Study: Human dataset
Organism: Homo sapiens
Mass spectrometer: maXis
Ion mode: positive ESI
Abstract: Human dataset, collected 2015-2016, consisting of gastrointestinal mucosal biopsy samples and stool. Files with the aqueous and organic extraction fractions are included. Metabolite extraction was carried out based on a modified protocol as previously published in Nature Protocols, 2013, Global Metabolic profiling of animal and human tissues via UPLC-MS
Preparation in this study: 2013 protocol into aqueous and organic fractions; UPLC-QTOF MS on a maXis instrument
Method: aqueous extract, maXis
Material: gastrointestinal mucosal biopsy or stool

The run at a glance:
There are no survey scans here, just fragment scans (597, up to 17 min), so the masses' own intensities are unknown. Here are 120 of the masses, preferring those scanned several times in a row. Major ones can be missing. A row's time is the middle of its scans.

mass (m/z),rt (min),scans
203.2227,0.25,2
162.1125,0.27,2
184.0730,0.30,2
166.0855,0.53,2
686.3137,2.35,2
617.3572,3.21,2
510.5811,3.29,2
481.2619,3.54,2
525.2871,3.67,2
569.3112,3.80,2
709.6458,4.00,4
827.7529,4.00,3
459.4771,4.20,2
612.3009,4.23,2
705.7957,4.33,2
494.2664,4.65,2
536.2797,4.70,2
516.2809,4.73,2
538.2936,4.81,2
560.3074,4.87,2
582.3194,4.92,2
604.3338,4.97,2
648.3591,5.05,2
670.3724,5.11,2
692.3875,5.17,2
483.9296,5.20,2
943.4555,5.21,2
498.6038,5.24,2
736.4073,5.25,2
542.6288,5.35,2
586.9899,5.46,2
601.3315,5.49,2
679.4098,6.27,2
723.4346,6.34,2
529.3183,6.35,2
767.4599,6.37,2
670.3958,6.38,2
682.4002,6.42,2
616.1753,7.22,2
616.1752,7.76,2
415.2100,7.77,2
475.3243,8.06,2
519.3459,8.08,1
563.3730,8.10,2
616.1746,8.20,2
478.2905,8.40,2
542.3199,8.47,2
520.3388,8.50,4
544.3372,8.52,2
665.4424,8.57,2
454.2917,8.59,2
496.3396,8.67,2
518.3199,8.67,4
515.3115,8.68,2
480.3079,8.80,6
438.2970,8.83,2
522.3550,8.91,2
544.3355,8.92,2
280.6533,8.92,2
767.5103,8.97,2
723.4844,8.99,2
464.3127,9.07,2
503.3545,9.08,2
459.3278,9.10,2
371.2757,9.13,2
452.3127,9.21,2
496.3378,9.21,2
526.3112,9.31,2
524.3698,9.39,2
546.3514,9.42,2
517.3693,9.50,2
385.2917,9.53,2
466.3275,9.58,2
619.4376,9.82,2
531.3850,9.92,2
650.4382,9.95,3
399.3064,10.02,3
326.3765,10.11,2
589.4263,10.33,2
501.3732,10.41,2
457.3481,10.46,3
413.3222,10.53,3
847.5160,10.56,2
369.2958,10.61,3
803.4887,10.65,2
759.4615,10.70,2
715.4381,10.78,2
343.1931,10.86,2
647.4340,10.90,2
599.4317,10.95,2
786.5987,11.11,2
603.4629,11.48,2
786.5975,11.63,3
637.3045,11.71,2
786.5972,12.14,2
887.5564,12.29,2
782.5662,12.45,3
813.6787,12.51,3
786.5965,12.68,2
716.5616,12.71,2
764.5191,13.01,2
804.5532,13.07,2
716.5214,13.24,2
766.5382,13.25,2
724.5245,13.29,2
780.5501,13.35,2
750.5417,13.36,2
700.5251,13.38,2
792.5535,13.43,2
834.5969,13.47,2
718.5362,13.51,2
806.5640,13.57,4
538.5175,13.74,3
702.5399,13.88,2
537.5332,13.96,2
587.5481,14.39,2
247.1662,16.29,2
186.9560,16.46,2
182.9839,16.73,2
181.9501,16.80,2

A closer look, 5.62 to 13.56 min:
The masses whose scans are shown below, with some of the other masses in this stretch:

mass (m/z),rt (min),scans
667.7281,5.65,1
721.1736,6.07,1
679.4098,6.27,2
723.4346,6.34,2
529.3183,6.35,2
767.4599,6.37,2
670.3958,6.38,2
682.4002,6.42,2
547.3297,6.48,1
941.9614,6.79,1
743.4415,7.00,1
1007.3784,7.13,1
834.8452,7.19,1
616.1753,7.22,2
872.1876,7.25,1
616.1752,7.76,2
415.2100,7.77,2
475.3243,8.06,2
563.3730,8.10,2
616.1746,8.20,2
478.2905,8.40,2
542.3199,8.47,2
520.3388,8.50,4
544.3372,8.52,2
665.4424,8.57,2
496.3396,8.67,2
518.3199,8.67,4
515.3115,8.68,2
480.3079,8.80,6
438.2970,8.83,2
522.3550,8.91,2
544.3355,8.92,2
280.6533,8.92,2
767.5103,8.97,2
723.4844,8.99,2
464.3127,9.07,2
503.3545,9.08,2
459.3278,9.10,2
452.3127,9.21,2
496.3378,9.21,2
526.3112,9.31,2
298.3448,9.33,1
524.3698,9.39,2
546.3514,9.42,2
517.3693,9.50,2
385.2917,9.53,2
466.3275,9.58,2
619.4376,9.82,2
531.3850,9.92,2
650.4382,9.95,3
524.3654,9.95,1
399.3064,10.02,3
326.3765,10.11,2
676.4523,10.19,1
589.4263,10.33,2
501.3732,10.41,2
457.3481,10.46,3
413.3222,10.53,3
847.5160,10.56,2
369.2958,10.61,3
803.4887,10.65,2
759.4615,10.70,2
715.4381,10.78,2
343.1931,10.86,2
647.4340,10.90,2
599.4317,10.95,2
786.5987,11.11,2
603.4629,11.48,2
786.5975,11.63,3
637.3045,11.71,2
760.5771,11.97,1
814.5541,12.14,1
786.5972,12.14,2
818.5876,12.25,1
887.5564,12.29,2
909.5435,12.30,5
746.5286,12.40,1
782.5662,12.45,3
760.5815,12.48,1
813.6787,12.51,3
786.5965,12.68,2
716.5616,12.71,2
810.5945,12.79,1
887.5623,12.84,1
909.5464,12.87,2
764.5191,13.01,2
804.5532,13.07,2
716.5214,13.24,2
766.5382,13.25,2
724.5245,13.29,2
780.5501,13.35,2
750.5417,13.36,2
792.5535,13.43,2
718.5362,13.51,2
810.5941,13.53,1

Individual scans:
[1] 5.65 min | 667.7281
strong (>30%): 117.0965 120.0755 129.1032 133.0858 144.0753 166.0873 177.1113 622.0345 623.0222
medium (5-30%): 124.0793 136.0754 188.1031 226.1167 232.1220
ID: Fragments with one fitting formula: 144.0753 C5H10N3O2+, 129.1032 C6H13N2O+.

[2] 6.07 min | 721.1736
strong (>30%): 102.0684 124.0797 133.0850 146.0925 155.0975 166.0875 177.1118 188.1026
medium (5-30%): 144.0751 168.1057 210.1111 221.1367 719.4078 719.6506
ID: Fragments with one fitting formula: 144.0751 C5H10N3O2+.

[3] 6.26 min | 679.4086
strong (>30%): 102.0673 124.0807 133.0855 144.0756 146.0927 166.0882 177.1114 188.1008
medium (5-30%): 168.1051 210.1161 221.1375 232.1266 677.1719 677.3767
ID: Ion formula probably C30H63O16+. This spectrum alone may not be enough to confirm it.

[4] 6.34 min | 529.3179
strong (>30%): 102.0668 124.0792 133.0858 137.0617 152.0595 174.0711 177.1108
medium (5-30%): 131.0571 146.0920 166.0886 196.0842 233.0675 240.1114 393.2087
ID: Ion formula probably C24H49O12+. Another ion of the same compound would help confirm this. Some main peaks are unassigned, so the spectrum may be mixed.

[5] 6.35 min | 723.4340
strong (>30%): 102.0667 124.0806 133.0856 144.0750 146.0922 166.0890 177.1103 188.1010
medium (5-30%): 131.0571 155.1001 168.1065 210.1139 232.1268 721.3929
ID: Likely HO-PEG16-OH, OCCOCCOCCOCCOCCOCCOCCOCCOCCOCCOCCOCCOCCOCCOCCOCCO or a close isomer (C32H66O17, [M+H]+).

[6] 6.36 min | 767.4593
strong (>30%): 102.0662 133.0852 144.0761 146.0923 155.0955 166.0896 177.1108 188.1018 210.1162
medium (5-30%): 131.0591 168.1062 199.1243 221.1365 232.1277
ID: Tentatively HO-PEG17-OH, OCCOCCOCCOCCOCCOCCOCCOCCOCCOCCOCCOCCOCCOCCOCCOCCOCCO (C34H70O18, [M+H]+).

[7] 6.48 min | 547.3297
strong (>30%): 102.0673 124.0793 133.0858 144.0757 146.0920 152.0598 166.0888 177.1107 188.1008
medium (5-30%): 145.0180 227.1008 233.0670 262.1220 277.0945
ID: Tentatively dodecaethylene glycol, OCCOCCOCCOCCOCCOCCOCCOCCOCCOCCOCCOCCO (C24H50O13, [M+H]+).

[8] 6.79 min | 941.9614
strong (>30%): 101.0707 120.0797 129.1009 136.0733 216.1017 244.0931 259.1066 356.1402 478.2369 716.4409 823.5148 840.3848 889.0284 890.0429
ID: Fragments with one fitting formula: 101.0707 C4H9N2O+.

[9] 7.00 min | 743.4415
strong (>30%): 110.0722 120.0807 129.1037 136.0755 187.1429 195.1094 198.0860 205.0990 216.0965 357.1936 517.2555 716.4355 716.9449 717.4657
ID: Fragments with one fitting formula: 120.0807 C8H10N+. Often a marker: 120.0807 (phenylalanine immonium); isomers are possible.

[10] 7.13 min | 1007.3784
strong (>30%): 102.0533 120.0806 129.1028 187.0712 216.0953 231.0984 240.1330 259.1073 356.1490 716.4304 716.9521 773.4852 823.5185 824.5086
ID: Fragments with one fitting formula: 129.1028 C6H13N2O+, 120.0806 C8H10N+. Often a marker: 120.0806 (phenylalanine immonium); isomers are possible.

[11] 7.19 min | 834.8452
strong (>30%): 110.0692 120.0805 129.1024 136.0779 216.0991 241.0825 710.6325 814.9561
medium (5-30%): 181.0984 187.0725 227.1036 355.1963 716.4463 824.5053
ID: Fragments with one fitting formula: 120.0805 C8H10N+. Often a marker: 120.0805 (phenylalanine immonium); isomers are possible.

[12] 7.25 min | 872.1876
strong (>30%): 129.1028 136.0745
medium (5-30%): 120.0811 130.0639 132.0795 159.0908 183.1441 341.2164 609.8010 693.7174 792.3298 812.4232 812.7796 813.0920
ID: Fragments with one fitting formula: 129.1028 C6H13N2O+, 120.0811 C8H10N+. Often a marker: 120.0811 (phenylalanine immonium); isomers are possible.

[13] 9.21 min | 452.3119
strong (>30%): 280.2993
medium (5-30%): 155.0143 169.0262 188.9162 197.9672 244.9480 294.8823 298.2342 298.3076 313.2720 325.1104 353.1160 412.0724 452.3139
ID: Ion formula probably C22H47NO6P+.
Annotated peaks: 169.0262: C4H10O5P+ | 280.2993: C19H38N+ | 298.3076: C19H40NO+ | 313.2720: C19H37O3+ | 452.3139: precursor

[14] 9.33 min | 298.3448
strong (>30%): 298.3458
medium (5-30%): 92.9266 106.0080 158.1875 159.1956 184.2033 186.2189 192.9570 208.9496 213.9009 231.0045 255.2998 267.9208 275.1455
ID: Ion formula probably C20H44N+. A better scan would help confirm this.

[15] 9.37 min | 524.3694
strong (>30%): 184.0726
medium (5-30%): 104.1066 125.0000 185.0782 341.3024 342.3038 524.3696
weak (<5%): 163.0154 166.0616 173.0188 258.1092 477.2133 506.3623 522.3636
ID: Lipid: LPC 18:0 (C26H54NO7P, [M+H]+).
Annotated peaks: 104.1066: C5H14NO+ | 125.0000: C2H6O4P+ | 184.0726: C5H15NO4P+ | 341.3024: C21H41O3+ | 506.3623: C26H53NO6P+ (loss of H2O)

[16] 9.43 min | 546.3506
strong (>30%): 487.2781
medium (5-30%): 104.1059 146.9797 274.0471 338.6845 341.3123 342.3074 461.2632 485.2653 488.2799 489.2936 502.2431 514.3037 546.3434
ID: Elutes with scan 15, and the two masses fit one molecule, C26H54NO7P, as [M+H]+ there and [M+Na]+ here. A weak lead: LPC 18:0, C26H54NO7P, [M+Na]+.
Annotated peaks: 104.1059: C5H14NO+ | 461.2632: C21H43NaO7P+ (loss of C5H11N) | 487.2781: C23H45NaO7P+ (loss of C3H9N) | 489.2936: C23H47NaO7P+ (loss of C3H7N)

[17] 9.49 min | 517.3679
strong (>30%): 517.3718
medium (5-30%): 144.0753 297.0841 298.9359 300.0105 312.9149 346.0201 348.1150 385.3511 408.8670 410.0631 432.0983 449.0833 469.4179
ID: Ion formula probably C26H54NaO8+. Another ion of the same compound would help confirm this.

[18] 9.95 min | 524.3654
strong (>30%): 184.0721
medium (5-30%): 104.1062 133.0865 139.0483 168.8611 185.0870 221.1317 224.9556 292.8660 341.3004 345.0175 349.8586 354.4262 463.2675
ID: Ion formula C26H55NO7P+; adduct and structure open. A better scan would help confirm this. Some main peaks are unassigned, so the spectrum may be mixed.

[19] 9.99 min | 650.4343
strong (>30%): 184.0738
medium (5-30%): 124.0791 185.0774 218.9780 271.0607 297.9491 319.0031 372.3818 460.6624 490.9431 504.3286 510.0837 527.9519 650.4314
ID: Likely formula C33H64NO9P ([M+H]+, ion C33H65NO9P+). A better scan would help confirm this.
Annotated peaks: 372.3818: C23H50NO2+ | 504.3286: C22H51NO9P+ | 650.4314: precursor

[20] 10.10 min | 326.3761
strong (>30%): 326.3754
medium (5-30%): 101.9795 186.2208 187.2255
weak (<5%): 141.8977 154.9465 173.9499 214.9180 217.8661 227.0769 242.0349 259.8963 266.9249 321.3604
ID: Ion formula probably C22H48N+.

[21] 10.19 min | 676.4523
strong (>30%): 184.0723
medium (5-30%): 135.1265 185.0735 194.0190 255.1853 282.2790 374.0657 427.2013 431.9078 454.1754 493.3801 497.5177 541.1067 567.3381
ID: Ion formula probably C35H67NO9P+. Likely class: Glycerophospholipids.
Annotated peaks: 184.0723: C5H15NO4P+ | 282.2790: C18H36NO+ | 493.3801: C30H54O3P+

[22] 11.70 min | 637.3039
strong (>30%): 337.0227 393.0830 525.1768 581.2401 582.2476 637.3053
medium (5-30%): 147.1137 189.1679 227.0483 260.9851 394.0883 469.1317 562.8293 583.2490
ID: Ion formula probably C33H51O8P2+.
Annotated peaks: 260.9851: C12H7O3P2+ | 393.0830: C15H23O8P2+ | 525.1768: C25H35O8P2+ | 581.2401: C29H43O8P2+ (loss of C4H8) | 637.3053: precursor
Ranked candidates for C33H50O8P2 [M+H]+: 0.31 CC(C)(C)c1ccc(OP2(=O)OCC3(CO2)COP(=O)(Oc2ccc(C(C)(C)C)cc2C(C)(C)C)OC3)c(C(C)(C)C)c1 | 0.69 other

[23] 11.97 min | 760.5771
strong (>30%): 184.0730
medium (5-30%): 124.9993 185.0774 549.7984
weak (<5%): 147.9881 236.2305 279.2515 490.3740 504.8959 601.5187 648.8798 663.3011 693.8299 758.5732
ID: Probably PC 34:1, C42H82NO8P, as [M+H]+.
Annotated peaks: 124.9993: C2H6O4P+ | 184.0730: C5H15NO4P+ | 601.5187: C39H69O4+

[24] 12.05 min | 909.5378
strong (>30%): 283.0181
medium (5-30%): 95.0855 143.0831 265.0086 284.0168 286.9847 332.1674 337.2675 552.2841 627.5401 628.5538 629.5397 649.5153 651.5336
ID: A weak lead: PI 38:4, C47H83O13P, [M+Na]+. A better scan would help confirm this.
Annotated peaks: 95.0855: C7H11+ | 337.2675: C19H38NaO3+ | 627.5401: C36H77NaO4P+

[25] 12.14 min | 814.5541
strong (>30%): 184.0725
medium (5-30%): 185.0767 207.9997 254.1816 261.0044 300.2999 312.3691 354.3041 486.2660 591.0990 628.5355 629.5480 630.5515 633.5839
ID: Ion formula probably C44H81NO10P+. Likely class: Glycerophospholipids.
Annotated peaks: 184.0725: C5H15NO4P+ | 207.9997: C5H7NO6P+ | 629.5480: C41H73O4+ | 633.5839: C41H77O4+

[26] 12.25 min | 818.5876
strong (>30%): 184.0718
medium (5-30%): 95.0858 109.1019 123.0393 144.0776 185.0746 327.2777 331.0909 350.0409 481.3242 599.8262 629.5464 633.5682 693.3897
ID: Ion formula probably C44H85NO10P+. Likely class: Glycerophospholipids.
Annotated peaks: 95.0858: C7H11+ | 109.1019: C8H13+ | 184.0718: C5H15NO4P+ | 331.0909: C14H20O7P+ | 629.5464: C41H73O4+

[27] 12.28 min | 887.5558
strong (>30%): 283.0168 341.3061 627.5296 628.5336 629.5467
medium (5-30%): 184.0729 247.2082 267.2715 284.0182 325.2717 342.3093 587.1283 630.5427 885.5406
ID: This mass peaks at the same time as that of scan 24, and the two masses fit one molecule, C47H83O13P, as [M+Na]+ there and [M+H]+ here. A weak lead: PI 38:4, C47H83O13P, [M+H]+.
Annotated peaks: 283.0168: C15H8O4P+ | 325.2717: C20H37O3+ | 341.3061: C21H41O3+ | 629.5467: C41H73O4+

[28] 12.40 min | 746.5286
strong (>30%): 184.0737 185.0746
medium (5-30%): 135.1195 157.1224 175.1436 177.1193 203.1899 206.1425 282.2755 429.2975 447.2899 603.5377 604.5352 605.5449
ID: A weak lead: PC 32:2;O, C40H76NO9P, [M+H]+.
Annotated peaks: 157.1224: C9H17O2+ | 429.2975: C20H46O7P+ | 603.5377: C39H71O4+

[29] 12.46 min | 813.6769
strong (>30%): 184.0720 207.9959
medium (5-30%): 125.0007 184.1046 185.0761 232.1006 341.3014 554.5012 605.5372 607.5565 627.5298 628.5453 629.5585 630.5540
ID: Ion formula probably C47H94N2O6P+.
Annotated peaks: 125.0007: C2H6O4P+ | 184.0720: C5H15NO4P+ | 341.3014: C21H41O3+ | 629.5585: C38H78O4P+ | 630.5540: C37H77NO4P+

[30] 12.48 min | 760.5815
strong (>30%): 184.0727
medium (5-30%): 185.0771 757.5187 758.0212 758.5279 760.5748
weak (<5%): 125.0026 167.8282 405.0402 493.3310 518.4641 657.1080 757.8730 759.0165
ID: PC 34:1, C42H82NO8P, [M+H]+; phosphatidylcholine by its class-specific fragments.
Annotated peaks: 184.0727: C5H15NO4P+ | 760.5748: precursor

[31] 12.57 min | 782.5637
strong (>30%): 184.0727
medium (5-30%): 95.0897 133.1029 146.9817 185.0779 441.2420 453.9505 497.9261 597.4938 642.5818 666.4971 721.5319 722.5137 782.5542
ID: Appears at about the same time as scan 30, and together they fit one molecule, C42H82NO8P, as [M+H]+ there and [M+Na]+ here. Without that clue: Likely formula C44H80NO8P ([M+H]+, ion C44H81NO8P+). Likely class: Glycerophospholipids.
Annotated peaks: 184.0727: C5H15NO4P+ | 441.2420: C23H38O6P+ | 642.5818: C42H76NO3+ | 722.5137: C41H73NO7P+ (loss of C3H8O)

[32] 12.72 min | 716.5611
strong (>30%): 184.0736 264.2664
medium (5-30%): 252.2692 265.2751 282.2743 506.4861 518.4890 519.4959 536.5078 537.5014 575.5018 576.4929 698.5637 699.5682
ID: Ranked ion formulas (unconfirmed): C40H78NO9+ 0.20; C40H79NO7P+ 0.11. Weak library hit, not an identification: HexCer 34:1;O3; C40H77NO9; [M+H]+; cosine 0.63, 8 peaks.

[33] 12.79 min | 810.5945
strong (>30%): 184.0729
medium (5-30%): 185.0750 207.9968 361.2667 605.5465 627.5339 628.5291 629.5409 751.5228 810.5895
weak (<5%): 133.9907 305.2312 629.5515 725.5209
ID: Probably PC 38:4, C46H84NO8P, as [M+H]+.
Annotated peaks: 184.0729: C5H15NO4P+ | 305.2312: C16H33O5+ | 605.5465: C39H73O4+ | 627.5339: C41H71O4+ | 628.5291: C40H70NO4+ | 629.5515: C41H73O4+ | 725.5209: C45H74O5P+ | 751.5228: C43H76O8P+ (loss of C3H9N) | 810.5895: precursor

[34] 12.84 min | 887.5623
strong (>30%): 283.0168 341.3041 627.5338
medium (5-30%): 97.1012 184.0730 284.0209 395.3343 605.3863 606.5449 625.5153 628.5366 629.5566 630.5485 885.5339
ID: A weak lead: PI 38:4, C47H83O13P, [M+H]+.
Annotated peaks: 97.1012: C7H13+ | 283.0168: C15H8O4P+ | 341.3041: C21H41O3+ | 627.5338: C41H71O4+ | 629.5566: C38H78O4P+

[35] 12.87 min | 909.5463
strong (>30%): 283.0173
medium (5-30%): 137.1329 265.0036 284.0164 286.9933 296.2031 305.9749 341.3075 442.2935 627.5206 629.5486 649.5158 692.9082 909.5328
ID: Comes out with scan 34, and together they fit one molecule, C47H83O13P, as [M+H]+ there and [M+Na]+ here. Probably PI 38:4, C47H83O13P, as [M+Na]+.
Annotated peaks: 137.1329: C10H17+ | 283.0173: C6H13NaO9P+ | 909.5328: precursor

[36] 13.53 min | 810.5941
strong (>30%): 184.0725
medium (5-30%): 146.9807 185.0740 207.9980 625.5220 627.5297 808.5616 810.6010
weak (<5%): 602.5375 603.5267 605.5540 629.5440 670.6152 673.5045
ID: Probably PC 38:4, C46H84NO8P, as [M+H]+.
Annotated peaks: 184.0725: C5H15NO4P+ | 625.5220: C41H69O4+ | 810.6010: precursor

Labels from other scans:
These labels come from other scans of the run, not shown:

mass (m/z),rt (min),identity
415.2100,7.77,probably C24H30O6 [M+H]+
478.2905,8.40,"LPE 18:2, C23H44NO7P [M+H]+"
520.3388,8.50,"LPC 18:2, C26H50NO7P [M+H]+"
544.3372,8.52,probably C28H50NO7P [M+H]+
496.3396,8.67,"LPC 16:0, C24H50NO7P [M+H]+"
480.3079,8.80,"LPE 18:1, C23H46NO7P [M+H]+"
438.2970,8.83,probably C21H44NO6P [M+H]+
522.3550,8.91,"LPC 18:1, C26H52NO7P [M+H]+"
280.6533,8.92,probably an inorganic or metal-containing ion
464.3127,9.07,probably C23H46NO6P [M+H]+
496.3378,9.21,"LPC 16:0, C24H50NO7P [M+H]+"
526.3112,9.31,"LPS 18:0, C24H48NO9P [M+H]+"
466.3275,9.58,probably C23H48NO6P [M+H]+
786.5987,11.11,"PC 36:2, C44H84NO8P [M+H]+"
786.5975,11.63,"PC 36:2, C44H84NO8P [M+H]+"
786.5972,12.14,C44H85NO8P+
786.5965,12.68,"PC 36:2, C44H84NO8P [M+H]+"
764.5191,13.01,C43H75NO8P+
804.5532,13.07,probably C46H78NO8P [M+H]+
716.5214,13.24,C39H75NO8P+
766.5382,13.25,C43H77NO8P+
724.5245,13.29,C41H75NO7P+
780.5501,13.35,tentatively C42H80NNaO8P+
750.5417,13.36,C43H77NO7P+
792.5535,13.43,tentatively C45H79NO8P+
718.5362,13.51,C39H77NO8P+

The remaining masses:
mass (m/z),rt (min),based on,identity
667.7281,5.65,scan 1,unassigned
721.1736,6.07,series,"probably an ethoxylated polymer, in a series with steps of C2H4O"
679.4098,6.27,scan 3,tentatively C30H63O16+
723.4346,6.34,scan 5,"likely HO-PEG16-OH or an isomer, C32H66O17 [M+H]+, usually a lab contaminant"
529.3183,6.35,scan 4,tentatively C24H49O12+ (the spectrum may be mixed)
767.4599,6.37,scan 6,"tentatively HO-PEG17-OH, C34H70O18 [M+H]+, usually a lab contaminant"
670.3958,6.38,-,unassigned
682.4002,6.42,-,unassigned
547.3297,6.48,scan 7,"tentatively dodecaethylene glycol, C24H50O13 [M+H]+, usually a lab contaminant"
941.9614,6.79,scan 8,unassigned
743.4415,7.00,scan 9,unassigned
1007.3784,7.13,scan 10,unassigned
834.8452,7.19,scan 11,unassigned
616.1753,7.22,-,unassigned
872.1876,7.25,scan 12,unassigned
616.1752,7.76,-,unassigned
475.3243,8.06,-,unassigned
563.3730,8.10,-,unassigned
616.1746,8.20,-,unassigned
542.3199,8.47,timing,probably [M+Na]+ of the molecule that gives 520.3388 (LPC 18:2)
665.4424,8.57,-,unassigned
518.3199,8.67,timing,probably [M+Na]+ of the molecule that gives 496.3396 (LPC 16:0)
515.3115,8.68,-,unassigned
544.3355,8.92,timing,probably [M+Na]+ of the molecule that gives 522.3550 (LPC 18:1)
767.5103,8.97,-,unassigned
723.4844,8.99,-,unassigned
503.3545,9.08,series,"probably an ethoxylated polymer, in a series with steps of C2H4O"
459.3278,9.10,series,"probably an ethoxylated polymer, in a series with steps of C2H4O"
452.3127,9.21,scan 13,tentatively C22H47NO6P+
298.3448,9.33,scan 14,tentatively C20H44N+
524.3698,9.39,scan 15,"LPC 18:0, C26H54NO7P [M+H]+"
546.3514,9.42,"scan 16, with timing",probably [M+Na]+ of the molecule that gives 524.3698 (LPC 18:0)
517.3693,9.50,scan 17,tentatively C26H54NaO8+
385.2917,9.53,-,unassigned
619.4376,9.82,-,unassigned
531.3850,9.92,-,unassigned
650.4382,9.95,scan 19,probably C33H64NO9P [M+H]+
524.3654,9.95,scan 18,probably C26H55NO7P+ (the spectrum may be mixed)
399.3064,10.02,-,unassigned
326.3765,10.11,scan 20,tentatively C22H48N+
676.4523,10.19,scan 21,tentatively C35H67NO9P+
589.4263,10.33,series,"probably an ethoxylated polymer, in a series with steps of C2H4O"
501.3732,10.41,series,"probably an ethoxylated polymer, in a series with steps of C2H4O"
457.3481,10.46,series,"probably an ethoxylated polymer, in a series with steps of C2H4O"
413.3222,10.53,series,"probably an ethoxylated polymer, in a series with steps of C2H4O"
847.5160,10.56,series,"probably an ethoxylated polymer, in a series with steps of C2H4O"
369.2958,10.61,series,"probably an ethoxylated polymer, in a series with steps of C2H4O"
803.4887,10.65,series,"probably an ethoxylated polymer, in a series with steps of C2H4O"
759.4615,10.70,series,"probably an ethoxylated polymer, in a series with steps of C2H4O"
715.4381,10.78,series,"probably an ethoxylated polymer, in a series with steps of C2H4O"
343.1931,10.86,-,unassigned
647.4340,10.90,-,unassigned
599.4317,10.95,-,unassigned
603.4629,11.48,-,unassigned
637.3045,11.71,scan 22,tentatively C33H51O8P2+
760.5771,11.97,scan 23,"likely PC 34:1, C42H82NO8P [M+H]+"
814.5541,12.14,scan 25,tentatively C44H81NO10P+
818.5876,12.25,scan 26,tentatively C44H85NO10P+
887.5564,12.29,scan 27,"tentatively PI 38:4, C47H83O13P [M+H]+"
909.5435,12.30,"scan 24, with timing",probably [M+Na]+ of the molecule that gives 887.5564 (tentatively PI 38:4)
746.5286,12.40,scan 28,"tentatively PC 32:2;O, C40H76NO9P [M+H]+"
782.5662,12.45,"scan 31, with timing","probably C44H80NO8P [M+H]+, though it may just be [M+Na]+ of the molecule that gives 760.5815 (PC 34:1)"
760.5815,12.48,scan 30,"PC 34:1, C42H82NO8P [M+H]+"
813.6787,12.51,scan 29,tentatively C47H94N2O6P+
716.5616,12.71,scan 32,unassigned
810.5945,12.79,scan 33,"likely PC 38:4, C46H84NO8P [M+H]+"
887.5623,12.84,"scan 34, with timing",probably [M+H]+ of the molecule that gives 909.5464 (likely PI 38:4)
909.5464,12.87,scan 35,"likely PI 38:4, C47H83O13P [M+Na]+"
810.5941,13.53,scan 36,"likely PC 38:4, C46H84NO8P [M+H]+"

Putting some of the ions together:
- At 8.50 min, 2 masses probably come from one molecule, LPC 18:2 (C26H50NO7P): 520.3388 [M+H]+ and 542.3199 [M+Na]+.
- At 8.67 min, 2 masses probably come from one molecule, LPC 16:0 (C24H50NO7P): 496.3396 [M+H]+ and 518.3199 [M+Na]+.
- At 8.91 min, 2 masses probably come from one molecule, LPC 18:1 (C26H52NO7P): 522.3550 [M+H]+ and 544.3355 [M+Na]+.
- At 9.39 min, 2 masses probably come from one molecule, LPC 18:0 (C26H54NO7P): 524.3698 [M+H]+ and 546.3514 [M+Na]+.
- At 12.29 min, 2 masses probably come from one molecule, tentatively PI 38:4 (C47H83O13P): 887.5564 [M+H]+ and 909.5435 [M+Na]+.
- At 12.87 min, 2 masses probably come from one molecule, likely PI 38:4 (C47H83O13P): 909.5464 [M+Na]+ and 887.5623 [M+H]+.